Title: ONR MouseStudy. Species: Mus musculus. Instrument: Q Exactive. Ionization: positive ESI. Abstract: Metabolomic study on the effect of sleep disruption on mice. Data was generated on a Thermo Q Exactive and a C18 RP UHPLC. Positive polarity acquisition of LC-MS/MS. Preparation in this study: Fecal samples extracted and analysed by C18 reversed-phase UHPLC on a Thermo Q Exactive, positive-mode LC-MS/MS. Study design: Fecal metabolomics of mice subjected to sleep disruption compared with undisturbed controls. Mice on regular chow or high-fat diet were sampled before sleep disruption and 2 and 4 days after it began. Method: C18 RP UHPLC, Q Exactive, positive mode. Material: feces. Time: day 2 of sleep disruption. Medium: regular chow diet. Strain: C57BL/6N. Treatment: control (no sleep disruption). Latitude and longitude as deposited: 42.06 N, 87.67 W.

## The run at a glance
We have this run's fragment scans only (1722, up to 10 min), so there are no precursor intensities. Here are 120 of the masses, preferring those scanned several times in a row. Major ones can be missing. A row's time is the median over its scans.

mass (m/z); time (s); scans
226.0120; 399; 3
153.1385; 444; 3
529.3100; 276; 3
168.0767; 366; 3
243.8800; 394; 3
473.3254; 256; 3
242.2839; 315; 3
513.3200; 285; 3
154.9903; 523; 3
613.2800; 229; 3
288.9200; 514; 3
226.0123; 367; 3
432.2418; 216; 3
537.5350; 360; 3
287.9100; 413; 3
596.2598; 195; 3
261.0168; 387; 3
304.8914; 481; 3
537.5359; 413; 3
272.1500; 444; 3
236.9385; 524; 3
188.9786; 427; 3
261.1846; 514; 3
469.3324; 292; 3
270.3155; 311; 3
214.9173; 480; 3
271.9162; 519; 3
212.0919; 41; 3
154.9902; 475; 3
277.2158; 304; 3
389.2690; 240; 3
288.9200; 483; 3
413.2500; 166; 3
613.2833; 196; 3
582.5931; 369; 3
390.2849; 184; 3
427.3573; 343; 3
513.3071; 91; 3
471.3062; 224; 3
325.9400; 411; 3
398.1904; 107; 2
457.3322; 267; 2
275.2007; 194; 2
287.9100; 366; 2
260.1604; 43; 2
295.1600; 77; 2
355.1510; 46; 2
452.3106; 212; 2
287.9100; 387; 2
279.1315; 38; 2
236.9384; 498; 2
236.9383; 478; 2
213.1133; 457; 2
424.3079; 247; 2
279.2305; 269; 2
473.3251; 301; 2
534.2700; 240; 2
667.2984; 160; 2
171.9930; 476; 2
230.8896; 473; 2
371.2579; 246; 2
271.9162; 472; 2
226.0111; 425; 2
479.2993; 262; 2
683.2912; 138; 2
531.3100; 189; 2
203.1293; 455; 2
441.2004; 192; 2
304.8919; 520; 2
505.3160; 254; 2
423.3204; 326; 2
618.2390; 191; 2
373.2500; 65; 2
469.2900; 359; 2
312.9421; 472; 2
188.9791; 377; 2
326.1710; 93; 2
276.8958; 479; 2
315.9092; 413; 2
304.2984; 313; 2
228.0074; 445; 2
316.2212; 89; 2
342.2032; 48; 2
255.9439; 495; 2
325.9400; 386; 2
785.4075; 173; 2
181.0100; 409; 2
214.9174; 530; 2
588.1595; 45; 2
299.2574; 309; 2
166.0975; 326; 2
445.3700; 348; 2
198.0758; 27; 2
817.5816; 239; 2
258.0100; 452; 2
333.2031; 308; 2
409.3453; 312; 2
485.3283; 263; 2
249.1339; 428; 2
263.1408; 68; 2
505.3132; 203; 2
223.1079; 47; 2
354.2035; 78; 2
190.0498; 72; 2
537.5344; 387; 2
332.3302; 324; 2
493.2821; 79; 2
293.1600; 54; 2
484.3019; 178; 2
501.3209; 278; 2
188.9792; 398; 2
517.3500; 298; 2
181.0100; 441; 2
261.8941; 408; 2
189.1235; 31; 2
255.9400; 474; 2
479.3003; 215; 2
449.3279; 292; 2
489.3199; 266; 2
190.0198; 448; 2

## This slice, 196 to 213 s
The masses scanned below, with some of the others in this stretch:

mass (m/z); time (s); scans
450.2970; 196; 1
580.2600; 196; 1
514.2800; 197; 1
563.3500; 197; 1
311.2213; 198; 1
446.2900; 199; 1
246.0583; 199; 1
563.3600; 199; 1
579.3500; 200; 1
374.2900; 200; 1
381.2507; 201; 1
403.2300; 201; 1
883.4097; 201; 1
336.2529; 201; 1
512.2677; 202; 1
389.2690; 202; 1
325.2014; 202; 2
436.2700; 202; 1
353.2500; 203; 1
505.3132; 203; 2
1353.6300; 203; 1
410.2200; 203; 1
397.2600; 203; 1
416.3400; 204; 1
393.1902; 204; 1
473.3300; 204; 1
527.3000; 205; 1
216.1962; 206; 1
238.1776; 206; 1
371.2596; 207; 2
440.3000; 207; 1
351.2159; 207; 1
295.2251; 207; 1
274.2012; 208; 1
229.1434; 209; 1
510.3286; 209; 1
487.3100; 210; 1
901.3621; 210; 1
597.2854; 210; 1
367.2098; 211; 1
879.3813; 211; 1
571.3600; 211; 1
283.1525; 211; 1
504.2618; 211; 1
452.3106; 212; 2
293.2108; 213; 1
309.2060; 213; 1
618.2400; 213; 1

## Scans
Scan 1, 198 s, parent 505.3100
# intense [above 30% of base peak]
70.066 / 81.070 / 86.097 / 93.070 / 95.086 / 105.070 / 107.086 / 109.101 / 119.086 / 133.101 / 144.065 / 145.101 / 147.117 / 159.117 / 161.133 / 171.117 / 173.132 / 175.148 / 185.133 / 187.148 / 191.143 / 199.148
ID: Small ions: 173.132 C13H17+, 171.117 C13H15+, 161.133 C12H17+, 159.117 C12H15+, 147.117 C11H15+, 145.101 C11H13+, 144.065 C6H10NO3+, 133.101 C10H13+, 119.086 C9H11+, 109.101 C8H13+, 107.086 C8H11+, 105.070 C8H9+, 95.086 C7H11+, 93.070 C7H9+, 86.097 C5H12N+, 81.070 C6H9+, 70.066 C4H8N+. Candidate ion formulas, none certain: C28H45N2O4S+ 0.15.

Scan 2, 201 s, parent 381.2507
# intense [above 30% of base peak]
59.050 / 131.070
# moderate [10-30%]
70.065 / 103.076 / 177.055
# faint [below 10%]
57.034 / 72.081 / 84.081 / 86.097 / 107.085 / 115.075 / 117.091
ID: Small ions: 107.085 C8H11+, 86.097 C5H12N+, 84.081 C5H10N+, 72.081 C4H10N+, 70.065 C4H8N+, 59.050 C3H7O+, 57.034 C3H5O+.

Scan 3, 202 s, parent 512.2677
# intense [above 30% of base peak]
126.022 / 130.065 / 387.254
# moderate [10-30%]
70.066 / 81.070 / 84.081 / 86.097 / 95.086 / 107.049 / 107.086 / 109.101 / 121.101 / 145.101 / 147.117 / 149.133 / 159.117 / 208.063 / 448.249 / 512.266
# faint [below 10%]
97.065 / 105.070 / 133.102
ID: C26H42NO7S+; most likely C26H41NO7S as [M+H]+. No structure assigned.
Assigned peaks:
  m/z 70.066 C4H8N+
  m/z 81.070 C6H9+
  m/z 84.081 C5H10N+
  m/z 86.097 C5H12N+
  m/z 95.086 C7H11+
  m/z 97.065 C6H9O+
  m/z 105.070 C8H9+
  m/z 107.049 C7H7O+
  m/z 107.086 C8H11+
  m/z 109.101 C8H13+
  m/z 121.101 C9H13+
  m/z 126.022 C2H8NO3S+
  m/z 130.065 C9H8N+
  m/z 133.102 C10H13+
  m/z 145.101 C11H13+
  m/z 147.117 C11H15+
  m/z 149.133 C11H17+
  m/z 159.117 C12H15+
  m/z 208.063 C7H14NO4S+
  m/z 512.266 C26H42NO7S+ precursor

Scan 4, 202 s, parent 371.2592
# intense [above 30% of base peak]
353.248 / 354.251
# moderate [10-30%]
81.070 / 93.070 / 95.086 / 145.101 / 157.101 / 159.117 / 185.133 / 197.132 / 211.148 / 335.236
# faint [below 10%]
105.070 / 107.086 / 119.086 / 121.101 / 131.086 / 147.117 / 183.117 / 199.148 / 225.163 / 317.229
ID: Neutral losses: H2O to 353.248. Small ions: 159.117 C12H15+, 157.101 C12H13+, 147.117 C11H15+, 145.101 C11H13+, 131.086 C10H11+, 121.101 C9H13+, 119.086 C9H11+, 107.086 C8H11+, 105.070 C8H9+, 95.086 C7H11+, 93.070 C7H9+, 81.070 C6H9+.

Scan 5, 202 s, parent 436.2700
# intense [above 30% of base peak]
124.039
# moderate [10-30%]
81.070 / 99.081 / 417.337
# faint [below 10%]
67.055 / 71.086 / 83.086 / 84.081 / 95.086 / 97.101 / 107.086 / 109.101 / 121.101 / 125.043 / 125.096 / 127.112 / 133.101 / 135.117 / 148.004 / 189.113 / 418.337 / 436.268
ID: Small ions: 121.101 C9H13+, 107.086 C8H11+, 97.101 C7H13+, 95.086 C7H11+, 83.086 C6H11+, 81.070 C6H9+, 71.086 C5H11+. Candidate ion formulas, none certain: C24H38NO6+ 0.37; C21H42NO6S+ 0.15.

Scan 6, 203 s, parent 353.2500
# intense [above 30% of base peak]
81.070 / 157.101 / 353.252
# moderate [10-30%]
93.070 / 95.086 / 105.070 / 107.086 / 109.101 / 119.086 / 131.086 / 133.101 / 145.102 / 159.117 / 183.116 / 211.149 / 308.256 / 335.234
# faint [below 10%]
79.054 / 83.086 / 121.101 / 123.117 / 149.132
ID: Small ions: 159.117 C12H15+, 157.101 C12H13+, 149.132 C11H17+, 145.102 C11H13+, 133.101 C10H13+, 131.086 C10H11+, 123.117 C9H15+, 121.101 C9H13+, 119.086 C9H11+, 109.101 C8H13+, 107.086 C8H11+, 105.070 C8H9+, 95.086 C7H11+, 93.070 C7H9+, 83.086 C6H11+, 81.070 C6H9+, 79.054 C6H7+.

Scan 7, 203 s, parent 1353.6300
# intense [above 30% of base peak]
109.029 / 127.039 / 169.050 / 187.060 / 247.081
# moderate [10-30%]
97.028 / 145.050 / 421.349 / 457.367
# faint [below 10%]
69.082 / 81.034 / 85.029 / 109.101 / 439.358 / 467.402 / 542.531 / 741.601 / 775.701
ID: C63H101O31+; most likely C63H100O31 as [M+H]+. No structure assigned. A better scan would help confirm this.
Assigned peaks:
  m/z 81.034 C5H5O+
  m/z 85.029 C4H5O2+
  m/z 97.028 C5H5O2+
  m/z 109.029 C6H5O2+
  m/z 109.101 C8H13+
  m/z 127.039 C6H7O3+
  m/z 145.050 C6H9O4+
  m/z 169.050 C8H9O4+
  m/z 187.060 C8H11O5+
  m/z 247.081 C10H15O7+
  m/z 421.349 C30H45O+
  m/z 439.358 C30H47O2+
  m/z 457.367 C30H49O3+

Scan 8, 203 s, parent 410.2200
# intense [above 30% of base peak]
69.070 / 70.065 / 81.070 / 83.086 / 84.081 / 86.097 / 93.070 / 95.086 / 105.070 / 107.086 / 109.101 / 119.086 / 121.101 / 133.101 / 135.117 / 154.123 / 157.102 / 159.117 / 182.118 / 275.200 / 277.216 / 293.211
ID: Small ions: 159.117 C12H15+, 157.102 C12H13+, 135.117 C10H15+, 133.101 C10H13+, 121.101 C9H13+, 119.086 C9H11+, 109.101 C8H13+, 107.086 C8H11+, 105.070 C8H9+, 95.086 C7H11+, 93.070 C7H9+, 86.097 C5H12N+, 84.081 C5H10N+, 83.086 C6H11+, 81.070 C6H9+, 70.065 C4H8N+, 69.070 C5H9+. Candidate ion formulas, none certain: C21H32NO7+ 0.14.

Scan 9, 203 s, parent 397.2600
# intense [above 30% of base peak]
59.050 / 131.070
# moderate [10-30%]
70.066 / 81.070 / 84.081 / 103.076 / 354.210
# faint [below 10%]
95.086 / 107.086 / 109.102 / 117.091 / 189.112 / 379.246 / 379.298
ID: Small ions: 107.086 C8H11+, 84.081 C5H10N+, 81.070 C6H9+, 70.066 C4H8N+, 59.050 C3H7O+.

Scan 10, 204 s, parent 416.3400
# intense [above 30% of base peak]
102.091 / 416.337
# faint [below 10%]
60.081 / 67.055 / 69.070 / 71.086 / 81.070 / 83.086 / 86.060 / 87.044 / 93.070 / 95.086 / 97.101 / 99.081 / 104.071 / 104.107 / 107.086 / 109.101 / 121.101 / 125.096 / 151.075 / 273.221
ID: Best ion formula, uncertain: C23H46NO5+. A better scan would help confirm this.
Assigned peaks:
  m/z 60.081 C3H10N+
  m/z 67.055 C5H7+
  m/z 69.070 C5H9+
  m/z 71.086 C5H11+
  m/z 81.070 C6H9+
  m/z 83.086 C6H11+
  m/z 86.060 C4H8NO+
  m/z 87.044 C4H7O2+
  m/z 93.070 C7H9+
  m/z 95.086 C7H11+
  m/z 97.101 C7H13+
  m/z 99.081 C6H11O+
  m/z 102.091 C5H12NO+
  m/z 104.071 C4H10NO2+
  m/z 104.107 C5H14NO+
  m/z 107.086 C8H11+
  m/z 109.101 C8H13+
  m/z 121.101 C9H13+
  m/z 125.096 C8H13O+
  m/z 151.075 C9H11O2+
  m/z 416.337 C23H46NO5+ precursor

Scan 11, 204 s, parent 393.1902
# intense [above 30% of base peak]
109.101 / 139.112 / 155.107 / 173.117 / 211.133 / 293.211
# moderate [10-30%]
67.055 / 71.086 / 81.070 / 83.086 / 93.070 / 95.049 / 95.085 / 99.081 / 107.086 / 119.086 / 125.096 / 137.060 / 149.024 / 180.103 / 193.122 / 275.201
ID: Candidate ion formulas, none certain: C21H29O7+ 0.60. The first would be C21H28O7 as [M+H]+. Assuming C21H29O7+: fragments: 293.211 C18H29O3+, 275.201 C18H27O2+, 211.133 C12H19O3+, 193.122 C12H17O2+, 173.117 C9H17O3+, 155.107 C9H15O2+, 149.024 C8H5O3+, 139.112 C9H15O+, 137.060 C8H9O2+, 125.096 C8H13O+, 119.086 C9H11+, 109.101 C8H13+, 107.086 C8H11+, 99.081 C6H11O+, 95.085 C7H11+, 95.049 C6H7O+, 93.070 C7H9+, 83.086 C6H11+, 81.070 C6H9+, 71.086 C5H11+, 67.055 C5H7+.

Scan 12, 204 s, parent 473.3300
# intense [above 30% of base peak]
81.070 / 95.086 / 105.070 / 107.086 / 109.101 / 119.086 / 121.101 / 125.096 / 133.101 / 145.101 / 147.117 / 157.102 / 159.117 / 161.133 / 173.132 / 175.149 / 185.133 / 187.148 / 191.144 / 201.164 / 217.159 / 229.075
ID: Small ions: 173.132 C13H17+, 161.133 C12H17+, 159.117 C12H15+, 157.102 C12H13+, 147.117 C11H15+, 145.101 C11H13+, 133.101 C10H13+, 121.101 C9H13+, 119.086 C9H11+, 109.101 C8H13+, 107.086 C8H11+, 105.070 C8H9+, 95.086 C7H11+, 81.070 C6H9+.

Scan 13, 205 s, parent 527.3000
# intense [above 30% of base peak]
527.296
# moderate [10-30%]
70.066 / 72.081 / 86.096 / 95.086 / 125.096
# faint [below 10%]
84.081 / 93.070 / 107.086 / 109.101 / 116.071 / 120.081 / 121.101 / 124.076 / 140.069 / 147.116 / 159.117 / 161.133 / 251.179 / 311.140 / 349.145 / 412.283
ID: Small ions: 161.133 C12H17+, 159.117 C12H15+, 147.116 C11H15+, 121.101 C9H13+, 120.081 C8H10N+, 116.071 C5H10NO2+, 109.101 C8H13+, 107.086 C8H11+, 95.086 C7H11+, 93.070 C7H9+, 86.096 C5H12N+, 84.081 C5H10N+, 72.081 C4H10N+, 70.066 C4H8N+.

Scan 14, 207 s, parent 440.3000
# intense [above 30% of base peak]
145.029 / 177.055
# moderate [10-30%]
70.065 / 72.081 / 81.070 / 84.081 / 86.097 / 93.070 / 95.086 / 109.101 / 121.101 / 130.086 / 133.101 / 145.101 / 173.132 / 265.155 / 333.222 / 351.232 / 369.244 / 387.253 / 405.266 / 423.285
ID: Best ion formula, uncertain: C24H42NO6+. A better scan would help confirm this.
Assigned peaks:
  m/z 81.070 C6H9+
  m/z 93.070 C7H9+
  m/z 95.086 C7H11+
  m/z 109.101 C8H13+
  m/z 121.101 C9H13+
  m/z 133.101 C10H13+
  m/z 145.029 C9H5O2+
  m/z 145.101 C11H13+
  m/z 173.132 C13H17+
  m/z 177.055 C10H9O3+
  m/z 351.232 C24H31O2+
  m/z 369.244 C24H33O3+
  m/z 387.253 C24H35O4+
  m/z 405.266 C24H37O5+

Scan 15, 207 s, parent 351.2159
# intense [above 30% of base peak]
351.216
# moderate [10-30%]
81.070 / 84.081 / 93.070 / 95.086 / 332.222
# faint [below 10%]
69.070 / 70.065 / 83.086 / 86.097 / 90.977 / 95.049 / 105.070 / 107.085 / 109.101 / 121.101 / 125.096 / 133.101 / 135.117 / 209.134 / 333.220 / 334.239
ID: Small ions: 135.117 C10H15+, 133.101 C10H13+, 121.101 C9H13+, 109.101 C8H13+, 107.085 C8H11+, 105.070 C8H9+, 95.086 C7H11+, 93.070 C7H9+, 86.097 C5H12N+, 84.081 C5H10N+, 83.086 C6H11+, 81.070 C6H9+, 70.065 C4H8N+, 69.070 C5H9+.

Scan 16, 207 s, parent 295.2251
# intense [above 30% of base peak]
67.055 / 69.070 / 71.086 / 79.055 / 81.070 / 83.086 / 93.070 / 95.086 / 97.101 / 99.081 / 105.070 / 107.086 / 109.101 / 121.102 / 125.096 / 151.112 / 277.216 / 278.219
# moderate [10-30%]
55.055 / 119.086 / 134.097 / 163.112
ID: Neutral losses: H2O to 277.216. Small ions: 121.102 C9H13+, 119.086 C9H11+, 109.101 C8H13+, 107.086 C8H11+, 105.070 C8H9+, 97.101 C7H13+, 95.086 C7H11+, 93.070 C7H9+, 83.086 C6H11+, 81.070 C6H9+, 79.055 C6H7+, 71.086 C5H11+, 69.070 C5H9+, 67.055 C5H7+, 55.055 C4H7+.

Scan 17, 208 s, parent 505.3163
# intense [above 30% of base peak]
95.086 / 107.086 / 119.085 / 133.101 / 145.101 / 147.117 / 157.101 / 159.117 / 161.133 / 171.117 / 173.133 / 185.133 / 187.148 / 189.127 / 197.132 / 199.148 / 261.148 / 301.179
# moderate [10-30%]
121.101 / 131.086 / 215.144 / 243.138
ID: C29H45O7+; most likely C29H44O7 as [M+H]+. No structure assigned.
Assigned peaks:
  m/z 95.086 C7H11+
  m/z 107.086 C8H11+
  m/z 119.085 C9H11+
  m/z 121.101 C9H13+
  m/z 131.086 C10H11+
  m/z 133.101 C10H13+
  m/z 145.101 C11H13+
  m/z 147.117 C11H15+
  m/z 157.101 C12H13+
  m/z 159.117 C12H15+
  m/z 161.133 C12H17+
  m/z 171.117 C13H15+
  m/z 173.133 C13H17+
  m/z 185.133 C14H17+
  m/z 187.148 C14H19+
  m/z 189.127 C13H17O+
  m/z 197.132 C15H17+
  m/z 199.148 C15H19+
  m/z 215.144 C15H19O+
  m/z 243.138 C16H19O2+
  m/z 261.148 C16H21O3+
  m/z 301.179 C19H25O3+
Ranked candidates for C29H44O7 [M+H]+:
  5% COC(=O)CCC(C)C1CCC2C3C(OC(C)=O)CC4CC(OC(C)=O)CCC4(C)C3CC(=O)C12C
  4% COC(=O)CCC(C)C1CCC2C3C(OC(C)=O)CC4C(OC(C)=O)C(=O)CCC4(C)C3CCC12C
  4% COC(=O)CCC(C)C1CCC2C3CCC4CC(OC(C)=O)CCC4(C)C3C(=O)C(OC(C)=O)C12C
  87% something else

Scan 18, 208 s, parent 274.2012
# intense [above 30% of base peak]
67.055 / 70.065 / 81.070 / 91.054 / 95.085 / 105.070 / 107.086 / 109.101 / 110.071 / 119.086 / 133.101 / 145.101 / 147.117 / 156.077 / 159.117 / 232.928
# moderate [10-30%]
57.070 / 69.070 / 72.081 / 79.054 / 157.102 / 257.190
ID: Best ion formula, uncertain: C14H28NO4+.
Assigned peaks:
  m/z 57.070 C4H9+
  m/z 67.055 C5H7+
  m/z 69.070 C5H9+
  m/z 70.065 C4H8N+
  m/z 72.081 C4H10N+
  m/z 79.054 C6H7+
  m/z 81.070 C6H9+
  m/z 91.054 C7H7+
  m/z 95.085 C7H11+
  m/z 105.070 C8H9+
  m/z 107.086 C8H11+
  m/z 109.101 C8H13+
  m/z 119.086 C9H11+
  m/z 133.101 C10H13+
  m/z 145.101 C11H13+
  m/z 147.117 C11H15+
  m/z 157.102 C12H13+
  m/z 159.117 C12H15+

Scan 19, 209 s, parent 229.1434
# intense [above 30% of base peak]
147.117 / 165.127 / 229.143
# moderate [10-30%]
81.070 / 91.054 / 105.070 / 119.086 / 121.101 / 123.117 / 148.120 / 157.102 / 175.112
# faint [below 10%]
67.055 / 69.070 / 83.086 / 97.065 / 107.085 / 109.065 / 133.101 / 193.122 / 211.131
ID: Probably FA 12:2;O2, C12H20O4, as [M+H]+.
Assigned peaks:
  m/z 67.055 C5H7+
  m/z 69.070 C5H9+
  m/z 81.070 C6H9+
  m/z 83.086 C6H11+
  m/z 91.054 C7H7+
  m/z 97.065 C6H9O+
  m/z 105.070 C8H9+
  m/z 107.085 C8H11+
  m/z 109.065 C7H9O+
  m/z 119.086 C9H11+
  m/z 121.101 C9H13+
  m/z 123.117 C9H15+
  m/z 133.101 C10H13+
  m/z 147.117 C11H15+
  m/z 157.102 C12H13+
  m/z 165.127 C11H17O+
  m/z 175.112 C12H15O+
  m/z 193.122 C12H17O2+
  m/z 229.143 C12H21O4+ precursor

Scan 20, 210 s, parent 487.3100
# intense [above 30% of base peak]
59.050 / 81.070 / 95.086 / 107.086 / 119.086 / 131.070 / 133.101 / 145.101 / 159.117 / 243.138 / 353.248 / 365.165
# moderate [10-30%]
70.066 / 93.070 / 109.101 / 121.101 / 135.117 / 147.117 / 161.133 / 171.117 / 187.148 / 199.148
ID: Small ions: 171.117 C13H15+, 161.133 C12H17+, 159.117 C12H15+, 147.117 C11H15+, 145.101 C11H13+, 135.117 C10H15+, 133.101 C10H13+, 121.101 C9H13+, 119.086 C9H11+, 109.101 C8H13+, 107.086 C8H11+, 95.086 C7H11+, 93.070 C7H9+, 81.070 C6H9+, 70.066 C4H8N+, 59.050 C3H7O+.

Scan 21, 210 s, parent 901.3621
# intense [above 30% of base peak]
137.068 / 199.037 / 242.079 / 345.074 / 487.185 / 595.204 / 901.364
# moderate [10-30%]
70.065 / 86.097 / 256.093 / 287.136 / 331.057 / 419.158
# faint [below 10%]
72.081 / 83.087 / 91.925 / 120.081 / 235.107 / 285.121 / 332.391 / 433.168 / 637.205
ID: Small ions: 120.081 C8H10N+, 86.097 C5H12N+, 72.081 C4H10N+, 70.065 C4H8N+.

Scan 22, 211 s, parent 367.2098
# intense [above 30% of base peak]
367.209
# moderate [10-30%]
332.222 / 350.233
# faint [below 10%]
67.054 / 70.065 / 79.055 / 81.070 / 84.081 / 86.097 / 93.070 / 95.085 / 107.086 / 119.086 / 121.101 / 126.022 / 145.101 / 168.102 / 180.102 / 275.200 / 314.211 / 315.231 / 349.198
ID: Neutral losses: H2O to 349.198. Small ions: 145.101 C11H13+, 121.101 C9H13+, 119.086 C9H11+, 107.086 C8H11+, 95.085 C7H11+, 93.070 C7H9+, 86.097 C5H12N+, 84.081 C5H10N+, 81.070 C6H9+, 79.055 C6H7+, 70.065 C4H8N+, 67.054 C5H7+.

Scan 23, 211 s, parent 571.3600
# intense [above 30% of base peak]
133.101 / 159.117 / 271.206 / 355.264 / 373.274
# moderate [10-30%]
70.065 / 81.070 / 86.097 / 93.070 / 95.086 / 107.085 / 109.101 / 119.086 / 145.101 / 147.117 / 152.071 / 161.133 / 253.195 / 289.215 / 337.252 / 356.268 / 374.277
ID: Small ions: 161.133 C12H17+, 159.117 C12H15+, 147.117 C11H15+, 145.101 C11H13+, 133.101 C10H13+, 119.086 C9H11+, 109.101 C8H13+, 107.085 C8H11+, 95.086 C7H11+, 93.070 C7H9+, 86.097 C5H12N+, 81.070 C6H9+, 70.065 C4H8N+.

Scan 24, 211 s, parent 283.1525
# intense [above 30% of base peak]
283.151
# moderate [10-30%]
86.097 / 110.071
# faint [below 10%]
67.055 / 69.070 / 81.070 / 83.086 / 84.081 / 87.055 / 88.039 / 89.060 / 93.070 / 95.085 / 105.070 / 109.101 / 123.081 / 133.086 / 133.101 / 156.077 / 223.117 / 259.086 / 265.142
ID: Neutral losses: H2O to 265.142. Small ions: 133.101 C10H13+, 109.101 C8H13+, 105.070 C8H9+, 95.085 C7H11+, 93.070 C7H9+, 89.060 C4H9O2+, 88.039 C3H6NO2+, 87.055 C3H7N2O+, 86.097 C5H12N+, 84.081 C5H10N+, 83.086 C6H11+, 81.070 C6H9+, 69.070 C5H9+, 67.055 C5H7+.

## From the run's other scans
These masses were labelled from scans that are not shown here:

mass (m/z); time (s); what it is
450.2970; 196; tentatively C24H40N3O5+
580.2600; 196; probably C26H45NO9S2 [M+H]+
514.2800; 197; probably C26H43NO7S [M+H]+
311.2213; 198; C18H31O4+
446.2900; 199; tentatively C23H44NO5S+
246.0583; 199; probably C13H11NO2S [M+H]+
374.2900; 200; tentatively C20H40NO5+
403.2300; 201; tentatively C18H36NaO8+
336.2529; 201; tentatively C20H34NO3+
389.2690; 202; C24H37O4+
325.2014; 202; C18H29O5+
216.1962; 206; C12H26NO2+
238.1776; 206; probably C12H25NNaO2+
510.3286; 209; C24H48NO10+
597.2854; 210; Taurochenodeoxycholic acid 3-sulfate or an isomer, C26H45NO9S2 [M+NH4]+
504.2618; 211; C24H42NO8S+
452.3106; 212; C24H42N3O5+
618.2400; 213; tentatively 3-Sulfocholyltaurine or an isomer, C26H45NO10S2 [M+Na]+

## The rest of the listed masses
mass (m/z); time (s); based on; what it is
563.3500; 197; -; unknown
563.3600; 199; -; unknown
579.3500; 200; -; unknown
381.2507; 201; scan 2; unknown
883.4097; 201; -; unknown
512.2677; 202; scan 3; probably C26H41NO7S [M+H]+
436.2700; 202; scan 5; unknown
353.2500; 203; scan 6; unknown
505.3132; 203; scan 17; probably C29H44O7 [M+H]+
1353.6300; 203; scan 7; probably C63H100O31 [M+H]+
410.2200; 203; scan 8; unknown
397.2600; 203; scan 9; unknown
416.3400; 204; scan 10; tentatively C23H46NO5+
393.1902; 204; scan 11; unknown
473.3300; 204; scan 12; unknown
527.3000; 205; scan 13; unknown
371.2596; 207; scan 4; unknown
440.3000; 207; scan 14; tentatively C24H42NO6+
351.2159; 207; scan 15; unknown
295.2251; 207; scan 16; unknown
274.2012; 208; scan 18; tentatively C14H28NO4+
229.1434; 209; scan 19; likely FA 12:2;O2, C12H20O4 [M+H]+
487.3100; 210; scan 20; unknown
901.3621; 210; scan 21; unknown
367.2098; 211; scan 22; unknown
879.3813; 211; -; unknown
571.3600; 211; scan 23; unknown
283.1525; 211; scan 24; unknown
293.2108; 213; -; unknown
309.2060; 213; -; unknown